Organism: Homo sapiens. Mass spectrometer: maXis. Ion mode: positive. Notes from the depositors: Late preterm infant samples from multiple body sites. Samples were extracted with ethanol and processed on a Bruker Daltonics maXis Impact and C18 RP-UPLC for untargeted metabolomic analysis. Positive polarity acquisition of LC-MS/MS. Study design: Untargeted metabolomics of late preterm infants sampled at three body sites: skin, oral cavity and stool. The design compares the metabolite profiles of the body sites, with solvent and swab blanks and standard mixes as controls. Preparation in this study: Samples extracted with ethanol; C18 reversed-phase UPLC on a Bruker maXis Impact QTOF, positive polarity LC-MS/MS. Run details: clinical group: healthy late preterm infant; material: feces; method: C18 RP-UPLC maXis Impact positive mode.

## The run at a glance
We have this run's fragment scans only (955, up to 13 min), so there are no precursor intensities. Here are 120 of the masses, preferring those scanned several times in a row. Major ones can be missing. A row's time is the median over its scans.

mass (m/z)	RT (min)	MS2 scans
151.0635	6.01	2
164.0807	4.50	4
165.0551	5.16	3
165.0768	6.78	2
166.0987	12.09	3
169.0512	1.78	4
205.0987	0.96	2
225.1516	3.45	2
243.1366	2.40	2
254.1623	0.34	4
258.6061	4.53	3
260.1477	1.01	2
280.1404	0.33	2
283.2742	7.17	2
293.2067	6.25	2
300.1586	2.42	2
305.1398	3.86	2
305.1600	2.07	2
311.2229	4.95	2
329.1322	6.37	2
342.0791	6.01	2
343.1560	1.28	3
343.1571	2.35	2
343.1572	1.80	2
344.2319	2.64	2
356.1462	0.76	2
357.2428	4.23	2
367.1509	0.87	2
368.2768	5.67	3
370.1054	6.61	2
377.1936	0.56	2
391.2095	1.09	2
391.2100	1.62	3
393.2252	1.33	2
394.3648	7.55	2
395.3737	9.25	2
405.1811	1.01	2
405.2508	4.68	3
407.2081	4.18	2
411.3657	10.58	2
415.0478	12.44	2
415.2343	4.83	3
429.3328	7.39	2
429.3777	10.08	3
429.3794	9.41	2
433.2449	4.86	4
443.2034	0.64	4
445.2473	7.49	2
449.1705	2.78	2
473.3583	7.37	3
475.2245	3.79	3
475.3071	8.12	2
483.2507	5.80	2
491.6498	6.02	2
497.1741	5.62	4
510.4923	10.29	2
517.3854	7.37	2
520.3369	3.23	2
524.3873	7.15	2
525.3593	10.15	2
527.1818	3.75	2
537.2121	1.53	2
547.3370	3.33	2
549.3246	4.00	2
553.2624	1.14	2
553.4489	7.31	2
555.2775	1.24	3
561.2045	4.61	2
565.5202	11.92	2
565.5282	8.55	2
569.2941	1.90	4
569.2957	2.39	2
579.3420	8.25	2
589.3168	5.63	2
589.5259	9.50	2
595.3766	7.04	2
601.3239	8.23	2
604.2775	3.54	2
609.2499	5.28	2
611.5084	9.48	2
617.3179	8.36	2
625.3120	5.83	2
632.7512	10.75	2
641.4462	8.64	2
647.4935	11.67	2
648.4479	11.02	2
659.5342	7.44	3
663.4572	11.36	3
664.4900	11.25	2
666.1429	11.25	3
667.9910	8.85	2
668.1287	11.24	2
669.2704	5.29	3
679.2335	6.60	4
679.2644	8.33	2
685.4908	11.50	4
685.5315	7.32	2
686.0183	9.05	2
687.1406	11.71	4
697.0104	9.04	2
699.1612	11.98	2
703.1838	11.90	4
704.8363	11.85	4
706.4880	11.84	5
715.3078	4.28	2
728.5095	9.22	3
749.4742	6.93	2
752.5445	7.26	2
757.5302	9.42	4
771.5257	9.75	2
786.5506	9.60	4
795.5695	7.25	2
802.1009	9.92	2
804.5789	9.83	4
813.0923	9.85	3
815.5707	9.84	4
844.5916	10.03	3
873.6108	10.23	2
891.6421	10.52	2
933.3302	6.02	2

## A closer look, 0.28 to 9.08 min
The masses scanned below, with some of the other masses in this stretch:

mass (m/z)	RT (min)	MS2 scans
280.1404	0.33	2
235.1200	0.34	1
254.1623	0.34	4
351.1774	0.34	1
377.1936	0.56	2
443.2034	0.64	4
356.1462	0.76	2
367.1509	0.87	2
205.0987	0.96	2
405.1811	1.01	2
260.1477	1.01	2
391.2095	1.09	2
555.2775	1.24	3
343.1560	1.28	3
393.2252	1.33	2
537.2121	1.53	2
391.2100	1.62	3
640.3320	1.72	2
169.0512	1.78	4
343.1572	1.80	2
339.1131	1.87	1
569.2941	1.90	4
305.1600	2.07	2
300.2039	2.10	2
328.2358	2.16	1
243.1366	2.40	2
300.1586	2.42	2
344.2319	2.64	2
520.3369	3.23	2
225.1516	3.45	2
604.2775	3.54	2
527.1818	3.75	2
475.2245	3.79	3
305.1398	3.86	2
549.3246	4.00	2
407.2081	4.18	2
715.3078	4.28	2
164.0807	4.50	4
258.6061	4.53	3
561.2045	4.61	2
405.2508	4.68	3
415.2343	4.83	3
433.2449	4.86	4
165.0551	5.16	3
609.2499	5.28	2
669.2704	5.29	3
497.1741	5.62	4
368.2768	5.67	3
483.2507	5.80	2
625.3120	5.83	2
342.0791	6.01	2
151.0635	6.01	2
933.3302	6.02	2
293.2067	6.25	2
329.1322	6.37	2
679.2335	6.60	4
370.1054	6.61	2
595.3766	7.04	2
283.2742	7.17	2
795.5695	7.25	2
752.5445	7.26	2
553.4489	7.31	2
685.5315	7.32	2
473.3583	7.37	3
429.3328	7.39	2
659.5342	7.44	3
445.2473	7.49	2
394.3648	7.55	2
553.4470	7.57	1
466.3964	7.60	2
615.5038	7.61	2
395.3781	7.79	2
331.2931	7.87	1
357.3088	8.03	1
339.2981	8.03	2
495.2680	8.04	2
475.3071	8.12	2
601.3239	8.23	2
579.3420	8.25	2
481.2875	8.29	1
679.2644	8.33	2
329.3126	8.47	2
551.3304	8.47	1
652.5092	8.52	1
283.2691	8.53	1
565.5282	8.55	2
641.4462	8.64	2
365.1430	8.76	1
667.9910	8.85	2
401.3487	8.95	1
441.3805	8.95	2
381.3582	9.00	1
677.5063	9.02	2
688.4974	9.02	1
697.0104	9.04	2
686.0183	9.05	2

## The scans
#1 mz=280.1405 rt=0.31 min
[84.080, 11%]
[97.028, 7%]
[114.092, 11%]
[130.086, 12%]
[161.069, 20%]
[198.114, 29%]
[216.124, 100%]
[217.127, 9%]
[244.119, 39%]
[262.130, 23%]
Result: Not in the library, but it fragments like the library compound (CC(C)(C)C(N)C(=O)OCC(=O)C(O)C(O)C(O)CO) offset by -14.0157 = -CH2. Ion C11H22NO7+, neutral C11H21NO7. The link is tentative.
Fragment ions:
84.080 C5H10N+
97.028 C5H5O2+
114.092 C6H12NO+
130.086 C6H12NO2+
198.114 C10H16NO3+
216.124 C10H18NO4+ loss of CH2O2 + H2O
244.119 C11H18NO5+ loss of 2 H2O
262.130 C11H20NO6+ loss of H2O

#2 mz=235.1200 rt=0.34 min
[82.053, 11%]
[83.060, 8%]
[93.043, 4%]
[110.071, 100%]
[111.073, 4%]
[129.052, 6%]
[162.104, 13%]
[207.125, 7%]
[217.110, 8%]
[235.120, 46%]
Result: Cyclo(his-pro), C11H14N4O2, [M+H]+, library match (level 2). SMILES O=C1NC(Cc2cnc[nH]2)C(=O)N2CCCC12. Class: Organic acids and derivatives / Carboxylic acids and derivatives.
Fragment ions:
83.060 C4H7N2+
110.071 C5H8N3+
162.104 C9H12N3+ loss of C2H3NO2
207.125 C10H15N4O+ loss of CO
217.110 C11H13N4O+ loss of H2O
235.120 C11H15N4O2+ (precursor)

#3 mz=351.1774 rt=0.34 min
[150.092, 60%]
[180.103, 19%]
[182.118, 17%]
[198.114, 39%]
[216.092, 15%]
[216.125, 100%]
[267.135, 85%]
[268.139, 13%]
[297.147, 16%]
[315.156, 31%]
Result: C14H27N2O8+; most likely C14H26N2O8 as [M+H]+. No structure assigned. (p = 0.98).
Fragment ions:
150.092 C9H12NO+
180.103 C10H14NO2+
182.118 C10H16NO2+
198.114 C10H16NO3+
216.125 C10H18NO4+
267.135 C13H19N2O4+
297.147 C14H21N2O5+ loss of 3 H2O
315.156 C14H23N2O6+ loss of 2 H2O

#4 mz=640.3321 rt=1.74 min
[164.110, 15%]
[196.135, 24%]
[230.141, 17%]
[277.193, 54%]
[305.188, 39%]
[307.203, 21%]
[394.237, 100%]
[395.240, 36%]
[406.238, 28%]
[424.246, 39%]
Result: Ranked ion formulas (unconfirmed): C36H50NO7S+, score 0.10.

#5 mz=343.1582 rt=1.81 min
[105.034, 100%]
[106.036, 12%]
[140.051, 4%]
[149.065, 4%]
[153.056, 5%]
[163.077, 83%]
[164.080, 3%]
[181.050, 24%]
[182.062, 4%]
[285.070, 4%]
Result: Tentatively Di(propylene glycol) dibenzoate, CC(COCC(C)OC(=O)c1ccccc1)OC(=O)c1ccccc1 (C20H22O5, [M+H]+). (p = 0.59). Class: Benzene and substituted derivatives.
Fragment ions:
105.034 C7H5O+
153.056 C8H9O3+
163.077 C10H11O2+
181.050 C9H9O4+
Chance of each structure for C20H22O5 [M+H]+:
0.59 Di(propylene glycol) dibenzoate, CC(COCC(C)OC(=O)c1ccccc1)OC(=O)c1ccccc1
0.11 2-(2-benzoyloxypropoxy)propyl benzoate, CC(COC(=O)c1ccccc1)OCC(C)OC(=O)c1ccccc1
0.10 3-(3-benzoyloxypropoxy)propyl benzoate, O=C(OCCCOCCCOC(=O)c1ccccc1)c1ccccc1
0.09 2-(1-benzoyloxypropan-2-yloxy)propyl benzoate, CC(COC(=O)c1ccccc1)OC(C)COC(=O)c1ccccc1
0.11 none of these

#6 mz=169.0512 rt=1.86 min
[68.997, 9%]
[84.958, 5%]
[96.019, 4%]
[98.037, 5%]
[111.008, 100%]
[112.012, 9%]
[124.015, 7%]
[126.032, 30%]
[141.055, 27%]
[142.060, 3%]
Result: Tentatively 2,6-Dimethoxyquinone, COC1=CC(=O)C=C(OC)C1=O (C8H8O4, [M+H]+). (p = 0.60). Class: Organooxygen compounds.
Fragment ions:
68.997 C3HO2+
111.008 C5H3O3+ loss of C3H6O
141.055 C7H9O3+ loss of CO
Chance of each structure for C8H8O4 [M+H]+:
0.60 2,6-Dimethoxyquinone, COC1=CC(=O)C=C(OC)C1=O
0.14 2,5-Dimethoxy-1,4-benzoquinone, COC1=CC(=O)C(OC)=CC1=O
0.05 4,5-dimethoxycyclohexa-3,5-diene-1,2-dione, COC1=CC(=O)C(=O)C=C1OC
0.04 3,5-dimethoxycyclohexa-3,5-diene-1,2-dione, COC1=CC(=O)C(=O)C(OC)=C1
0.17 none of these

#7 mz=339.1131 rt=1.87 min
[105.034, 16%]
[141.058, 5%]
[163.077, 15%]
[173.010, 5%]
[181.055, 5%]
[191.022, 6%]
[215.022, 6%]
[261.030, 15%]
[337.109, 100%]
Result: Tentatively Diethylene glycol dibenzoate, O=C(OCCOCCOC(=O)c1ccccc1)c1ccccc1 (C18H18O5, [M+Na]+). What was isolated is the M+2 isotope of that ion. (p = 0.64)

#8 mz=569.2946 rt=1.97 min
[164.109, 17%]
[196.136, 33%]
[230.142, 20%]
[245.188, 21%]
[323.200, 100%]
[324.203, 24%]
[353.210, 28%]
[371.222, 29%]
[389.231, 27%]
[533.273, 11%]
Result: Precursor loses 2 H2O to 533.273, C6H12O6 to 389.231, C12H20O10 to 245.188.

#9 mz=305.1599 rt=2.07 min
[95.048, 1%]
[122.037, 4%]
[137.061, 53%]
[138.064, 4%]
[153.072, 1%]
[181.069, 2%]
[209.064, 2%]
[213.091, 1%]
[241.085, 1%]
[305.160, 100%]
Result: [M+Na]+ of C12H26O7, probably Hexaethylene glycol, OCCOCCOCCOCCOCCOCCO. This ion alone may not settle the call. (p = 0.73).
Fragment ions:
137.061 C8H9O2+
305.160 C12H26NaO7+ (precursor)

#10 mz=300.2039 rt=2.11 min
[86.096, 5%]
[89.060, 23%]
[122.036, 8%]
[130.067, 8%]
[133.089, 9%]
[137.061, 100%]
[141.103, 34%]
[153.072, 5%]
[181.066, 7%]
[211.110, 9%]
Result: Elutes with scan 9, and the two masses fit one molecule, C12H26O7, as [M+Na]+ there and [M+NH4]+ here. [M+NH4]+ of C12H26O7, probably Hexaethylene glycol, OCCOCCOCCOCCOCCOCCO. A better scan would help confirm this. (p = 0.79).
Fragment ions:
89.060 C4H9O2+ (piece *CCOCCO)
137.061 C8H9O2+
Chance of each structure for C12H26O7 [M+NH4]+:
0.79 Hexaethylene glycol, OCCOCCOCCOCCOCCOCCO
0.21 none of these

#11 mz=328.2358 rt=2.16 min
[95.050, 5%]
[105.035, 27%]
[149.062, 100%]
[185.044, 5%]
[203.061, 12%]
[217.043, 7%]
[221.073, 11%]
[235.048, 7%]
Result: Unassigned.

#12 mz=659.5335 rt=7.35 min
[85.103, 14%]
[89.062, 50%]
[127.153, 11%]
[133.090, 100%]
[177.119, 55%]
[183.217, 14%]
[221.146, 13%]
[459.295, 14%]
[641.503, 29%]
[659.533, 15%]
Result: By mass alone: 85.103 C6H13+.

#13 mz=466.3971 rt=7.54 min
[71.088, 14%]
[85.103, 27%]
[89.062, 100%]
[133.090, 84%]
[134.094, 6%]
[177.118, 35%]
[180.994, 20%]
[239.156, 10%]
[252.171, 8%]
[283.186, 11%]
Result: By mass alone: 89.062 C4H9O2+, 85.103 C6H13+, 71.088 C5H11+. Often a marker: 89.062 (polyethylene glycol unit); isomers are possible.

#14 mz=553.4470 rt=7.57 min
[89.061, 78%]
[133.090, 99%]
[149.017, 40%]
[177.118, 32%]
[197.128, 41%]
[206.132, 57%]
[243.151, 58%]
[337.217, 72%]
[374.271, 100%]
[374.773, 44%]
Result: By mass alone: 89.061 C4H9O2+. Often a marker: 89.061 (polyethylene glycol unit); isomers are possible.

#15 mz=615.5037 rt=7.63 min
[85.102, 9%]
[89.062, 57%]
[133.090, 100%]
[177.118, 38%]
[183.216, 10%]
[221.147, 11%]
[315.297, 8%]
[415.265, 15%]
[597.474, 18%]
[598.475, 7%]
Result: By mass alone: 89.062 C4H9O2+, 85.102 C6H13+. Often a marker: 89.062 (polyethylene glycol unit); isomers are possible.

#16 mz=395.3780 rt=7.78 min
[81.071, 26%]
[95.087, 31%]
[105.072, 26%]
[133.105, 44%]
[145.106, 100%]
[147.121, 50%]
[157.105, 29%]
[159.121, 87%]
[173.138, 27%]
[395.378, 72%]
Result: By mass alone: 95.087 C7H11+, 81.071 C6H9+.

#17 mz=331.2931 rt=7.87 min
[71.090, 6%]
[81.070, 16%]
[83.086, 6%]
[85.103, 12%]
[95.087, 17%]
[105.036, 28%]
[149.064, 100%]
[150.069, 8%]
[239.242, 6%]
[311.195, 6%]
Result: By mass alone: 95.087 C7H11+, 85.103 C6H13+, 83.086 C6H11+.

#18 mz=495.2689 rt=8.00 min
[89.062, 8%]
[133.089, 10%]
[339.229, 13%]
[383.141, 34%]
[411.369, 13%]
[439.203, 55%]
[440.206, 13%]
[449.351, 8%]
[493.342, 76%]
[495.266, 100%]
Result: The ion is C30H40O4P+.

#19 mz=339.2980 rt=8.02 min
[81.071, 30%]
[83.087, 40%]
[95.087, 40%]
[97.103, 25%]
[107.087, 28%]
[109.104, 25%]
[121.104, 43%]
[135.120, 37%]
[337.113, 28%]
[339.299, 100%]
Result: By mass alone: 107.087 C8H11+, 97.103 C7H13+, 95.087 C7H11+, 83.087 C6H11+, 81.071 C6H9+.

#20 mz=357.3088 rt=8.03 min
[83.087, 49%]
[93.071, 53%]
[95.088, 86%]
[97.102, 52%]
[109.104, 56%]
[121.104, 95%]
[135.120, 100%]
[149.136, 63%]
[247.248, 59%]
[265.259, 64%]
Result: By mass alone: 97.102 C7H13+, 95.088 C7H11+, 83.087 C6H11+.

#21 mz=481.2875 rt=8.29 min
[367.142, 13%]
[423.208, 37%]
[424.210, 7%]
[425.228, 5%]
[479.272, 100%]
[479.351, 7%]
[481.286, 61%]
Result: C32H37N2O2+; most likely C32H36N2O2 as [M+H]+. No structure assigned.

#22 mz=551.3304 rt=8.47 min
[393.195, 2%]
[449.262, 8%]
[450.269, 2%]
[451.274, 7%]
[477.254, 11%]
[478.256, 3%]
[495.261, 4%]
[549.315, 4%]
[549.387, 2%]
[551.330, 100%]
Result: C33H44FN2O4+; most likely C33H43FN2O4 as [M+H]+. No structure assigned. A better scan would help confirm this. (p = 0.71).
Fragment ions:
477.254 C29H34FN2O3+ loss of C4H10O
551.330 C33H44FN2O4+ (precursor)
Chance of each structure for C33H43FN2O4 [M+H]+:
0.27 Cc1nc2c(cc(C3CCC(C)(C)CC3)n2C)c(-c2cc(F)c3c(c2C)CCCO3)c1C(OC(C)(C)C)C(=O)O
0.73 none of these

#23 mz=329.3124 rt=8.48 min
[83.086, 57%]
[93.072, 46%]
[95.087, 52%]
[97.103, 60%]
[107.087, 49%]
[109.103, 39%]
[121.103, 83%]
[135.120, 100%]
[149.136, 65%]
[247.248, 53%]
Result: By mass alone: 121.103 C9H13+, 109.103 C8H13+, 107.087 C8H11+, 97.103 C7H13+, 95.087 C7H11+, 93.072 C7H9+, 83.086 C6H11+.

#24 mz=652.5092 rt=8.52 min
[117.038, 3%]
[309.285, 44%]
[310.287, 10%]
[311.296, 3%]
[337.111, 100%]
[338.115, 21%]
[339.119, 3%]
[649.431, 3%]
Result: The ion is C34H70NO10+.

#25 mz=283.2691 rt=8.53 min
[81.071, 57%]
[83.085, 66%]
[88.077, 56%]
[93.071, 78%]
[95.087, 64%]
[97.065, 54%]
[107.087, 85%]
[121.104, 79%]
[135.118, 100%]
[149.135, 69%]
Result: By mass alone: 83.085 C6H11+.

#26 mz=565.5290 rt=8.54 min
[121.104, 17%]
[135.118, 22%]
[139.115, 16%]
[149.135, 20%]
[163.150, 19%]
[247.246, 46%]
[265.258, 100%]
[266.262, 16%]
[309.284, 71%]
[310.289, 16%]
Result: By mass alone: 163.150 C12H19+, 135.118 C10H15+.

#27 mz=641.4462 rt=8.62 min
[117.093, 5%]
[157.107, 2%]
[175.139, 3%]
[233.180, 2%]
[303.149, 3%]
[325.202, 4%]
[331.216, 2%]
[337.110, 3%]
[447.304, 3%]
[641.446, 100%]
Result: By mass alone: 117.093 C6H13O2+.

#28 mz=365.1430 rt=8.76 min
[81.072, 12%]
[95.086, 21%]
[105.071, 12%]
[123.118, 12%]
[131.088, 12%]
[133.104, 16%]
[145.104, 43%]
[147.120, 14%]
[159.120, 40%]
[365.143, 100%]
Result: Tentative composition C22H21O5+. (p = 0.64).
Fragment ions:
81.072 C6H9+
95.086 C7H11+
105.071 C8H9+
131.088 C10H11+
145.104 C11H13+
365.143 C22H21O5+ (precursor)

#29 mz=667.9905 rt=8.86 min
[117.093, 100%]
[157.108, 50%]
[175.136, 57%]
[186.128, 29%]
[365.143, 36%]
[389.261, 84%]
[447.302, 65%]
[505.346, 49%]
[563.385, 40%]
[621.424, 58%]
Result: By mass alone: 117.093 C6H13O2+.

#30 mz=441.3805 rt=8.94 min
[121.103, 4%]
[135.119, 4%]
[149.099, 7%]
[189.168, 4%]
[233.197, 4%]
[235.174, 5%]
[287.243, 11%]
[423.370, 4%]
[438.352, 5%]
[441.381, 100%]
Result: Precursor loses H2O to 423.370. By mass alone: 121.103 C9H13+.

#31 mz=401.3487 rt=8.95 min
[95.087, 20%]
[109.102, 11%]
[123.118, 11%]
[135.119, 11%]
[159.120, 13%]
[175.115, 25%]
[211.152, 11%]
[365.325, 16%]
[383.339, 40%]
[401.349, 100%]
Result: Precursor loses H2O to 383.339. By mass alone: 135.119 C10H15+, 123.118 C9H15+, 109.102 C8H13+, 95.087 C7H11+.

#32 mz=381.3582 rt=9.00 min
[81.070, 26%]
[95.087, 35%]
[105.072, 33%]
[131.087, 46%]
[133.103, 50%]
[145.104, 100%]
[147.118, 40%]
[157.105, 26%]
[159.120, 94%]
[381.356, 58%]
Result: By mass alone: 95.087 C7H11+.

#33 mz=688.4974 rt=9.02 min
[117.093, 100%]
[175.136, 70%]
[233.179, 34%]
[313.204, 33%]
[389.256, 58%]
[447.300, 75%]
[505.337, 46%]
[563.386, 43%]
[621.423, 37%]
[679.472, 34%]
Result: Tentative composition C37H70NO10+. This ion alone may not settle the call. (p = 0.76).
Fragment ions:
117.093 C6H13O2+
313.204 C17H29O5+
389.256 C20H37O7+
447.300 C23H43O8+
505.337 C26H49O9+
563.386 C29H55O10+

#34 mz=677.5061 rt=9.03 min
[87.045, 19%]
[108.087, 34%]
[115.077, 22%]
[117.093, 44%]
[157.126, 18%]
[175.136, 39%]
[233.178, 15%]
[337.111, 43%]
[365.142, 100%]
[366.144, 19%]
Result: Tentative composition C37H70N2NaO7+. A better scan would help confirm this.

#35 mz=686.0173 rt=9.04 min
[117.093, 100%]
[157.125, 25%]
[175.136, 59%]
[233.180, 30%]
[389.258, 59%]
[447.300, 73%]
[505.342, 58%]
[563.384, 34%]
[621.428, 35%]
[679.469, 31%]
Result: Not annotated.

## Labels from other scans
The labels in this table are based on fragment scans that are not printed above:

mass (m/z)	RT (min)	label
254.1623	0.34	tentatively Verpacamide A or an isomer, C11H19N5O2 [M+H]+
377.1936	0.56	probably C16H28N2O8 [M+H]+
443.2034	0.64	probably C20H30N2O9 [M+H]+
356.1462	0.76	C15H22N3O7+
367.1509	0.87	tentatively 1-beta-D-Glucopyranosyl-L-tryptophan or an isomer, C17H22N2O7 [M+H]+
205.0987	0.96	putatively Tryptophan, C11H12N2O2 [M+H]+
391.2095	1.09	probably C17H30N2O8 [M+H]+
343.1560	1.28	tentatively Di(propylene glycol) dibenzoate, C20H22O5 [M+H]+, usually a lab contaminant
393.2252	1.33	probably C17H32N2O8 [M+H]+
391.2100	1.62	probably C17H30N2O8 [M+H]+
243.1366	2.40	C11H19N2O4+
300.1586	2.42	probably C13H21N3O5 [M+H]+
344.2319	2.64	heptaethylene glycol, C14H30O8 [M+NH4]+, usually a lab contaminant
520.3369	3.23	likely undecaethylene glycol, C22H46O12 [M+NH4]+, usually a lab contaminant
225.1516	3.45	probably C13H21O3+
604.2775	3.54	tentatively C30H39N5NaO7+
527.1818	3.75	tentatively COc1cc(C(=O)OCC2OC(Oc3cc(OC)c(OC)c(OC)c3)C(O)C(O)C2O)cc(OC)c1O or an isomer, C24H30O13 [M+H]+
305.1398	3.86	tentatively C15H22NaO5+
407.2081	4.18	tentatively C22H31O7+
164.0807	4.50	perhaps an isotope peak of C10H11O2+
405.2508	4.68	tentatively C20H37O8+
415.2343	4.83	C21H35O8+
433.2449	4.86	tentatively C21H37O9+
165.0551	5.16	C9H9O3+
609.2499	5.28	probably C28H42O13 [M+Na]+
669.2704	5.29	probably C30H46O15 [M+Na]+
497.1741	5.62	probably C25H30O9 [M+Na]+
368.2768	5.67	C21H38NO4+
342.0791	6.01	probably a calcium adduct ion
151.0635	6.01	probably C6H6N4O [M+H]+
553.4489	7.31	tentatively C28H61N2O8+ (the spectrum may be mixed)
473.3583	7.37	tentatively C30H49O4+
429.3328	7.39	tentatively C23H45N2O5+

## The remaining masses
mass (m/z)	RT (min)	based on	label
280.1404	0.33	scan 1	C11H22NO7+
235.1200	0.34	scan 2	putatively Cyclo(his-pro), C11H14N4O2 [M+H]+
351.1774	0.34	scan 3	probably C14H26N2O8 [M+H]+
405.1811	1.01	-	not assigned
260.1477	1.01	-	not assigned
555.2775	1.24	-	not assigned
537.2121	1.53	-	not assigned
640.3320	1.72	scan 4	not assigned
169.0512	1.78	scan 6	tentatively 2,6-Dimethoxyquinone, C8H8O4 [M+H]+
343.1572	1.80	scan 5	tentatively Di(propylene glycol) dibenzoate, C20H22O5 [M+H]+, usually a lab contaminant
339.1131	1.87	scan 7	perhaps an isotope peak of C18H18NaO5+
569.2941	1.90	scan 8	not assigned
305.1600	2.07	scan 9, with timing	probably [M+Na]+ of the molecule that gives 300.2039 (likely Hexaethylene glycol), usually a lab contaminant
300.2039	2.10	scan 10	likely Hexaethylene glycol, C12H26O7 [M+NH4]+, usually a lab contaminant
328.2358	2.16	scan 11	not assigned
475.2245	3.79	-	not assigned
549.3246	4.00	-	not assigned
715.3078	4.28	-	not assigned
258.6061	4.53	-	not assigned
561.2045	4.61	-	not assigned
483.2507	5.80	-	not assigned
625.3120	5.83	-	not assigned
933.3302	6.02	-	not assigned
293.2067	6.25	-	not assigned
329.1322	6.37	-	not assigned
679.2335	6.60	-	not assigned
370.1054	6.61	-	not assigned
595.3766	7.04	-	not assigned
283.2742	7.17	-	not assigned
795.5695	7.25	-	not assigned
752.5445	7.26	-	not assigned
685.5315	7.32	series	probably an ethoxylated polymer, one of a series with steps of C2H4O
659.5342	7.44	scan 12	not assigned
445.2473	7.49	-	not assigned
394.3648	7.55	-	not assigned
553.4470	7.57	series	probably an ethoxylated polymer, one of a series with steps of C2H4O
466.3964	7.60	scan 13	not assigned
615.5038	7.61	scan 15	not assigned
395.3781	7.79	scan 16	not assigned
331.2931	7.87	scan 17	not assigned
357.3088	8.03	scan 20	not assigned
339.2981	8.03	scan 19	not assigned
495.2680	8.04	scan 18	probably C30H40O4P+
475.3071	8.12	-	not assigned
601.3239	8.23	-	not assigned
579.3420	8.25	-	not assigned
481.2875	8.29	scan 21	probably C32H36N2O2 [M+H]+
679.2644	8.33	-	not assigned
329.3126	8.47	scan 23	not assigned
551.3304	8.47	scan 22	probably C33H43FN2O4 [M+H]+
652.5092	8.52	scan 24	probably C34H70NO10+
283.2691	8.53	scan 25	not assigned
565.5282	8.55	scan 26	not assigned
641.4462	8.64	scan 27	not assigned
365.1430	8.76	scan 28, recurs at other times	tentatively C22H21O5+ (perhaps background, or a peak's tail)
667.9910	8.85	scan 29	not assigned
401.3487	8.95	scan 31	not assigned
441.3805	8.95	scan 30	not assigned
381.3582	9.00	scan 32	not assigned
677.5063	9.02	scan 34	tentatively C37H70N2NaO7+
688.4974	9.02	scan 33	tentatively C37H70NO10+
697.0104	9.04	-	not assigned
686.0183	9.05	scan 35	not assigned

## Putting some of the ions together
- At 2.10 min, 2 masses probably come from one molecule, likely Hexaethylene glycol (C12H26O7), usually a lab contaminant: 300.2039 [M+NH4]+ and 305.1600 [M+Na]+.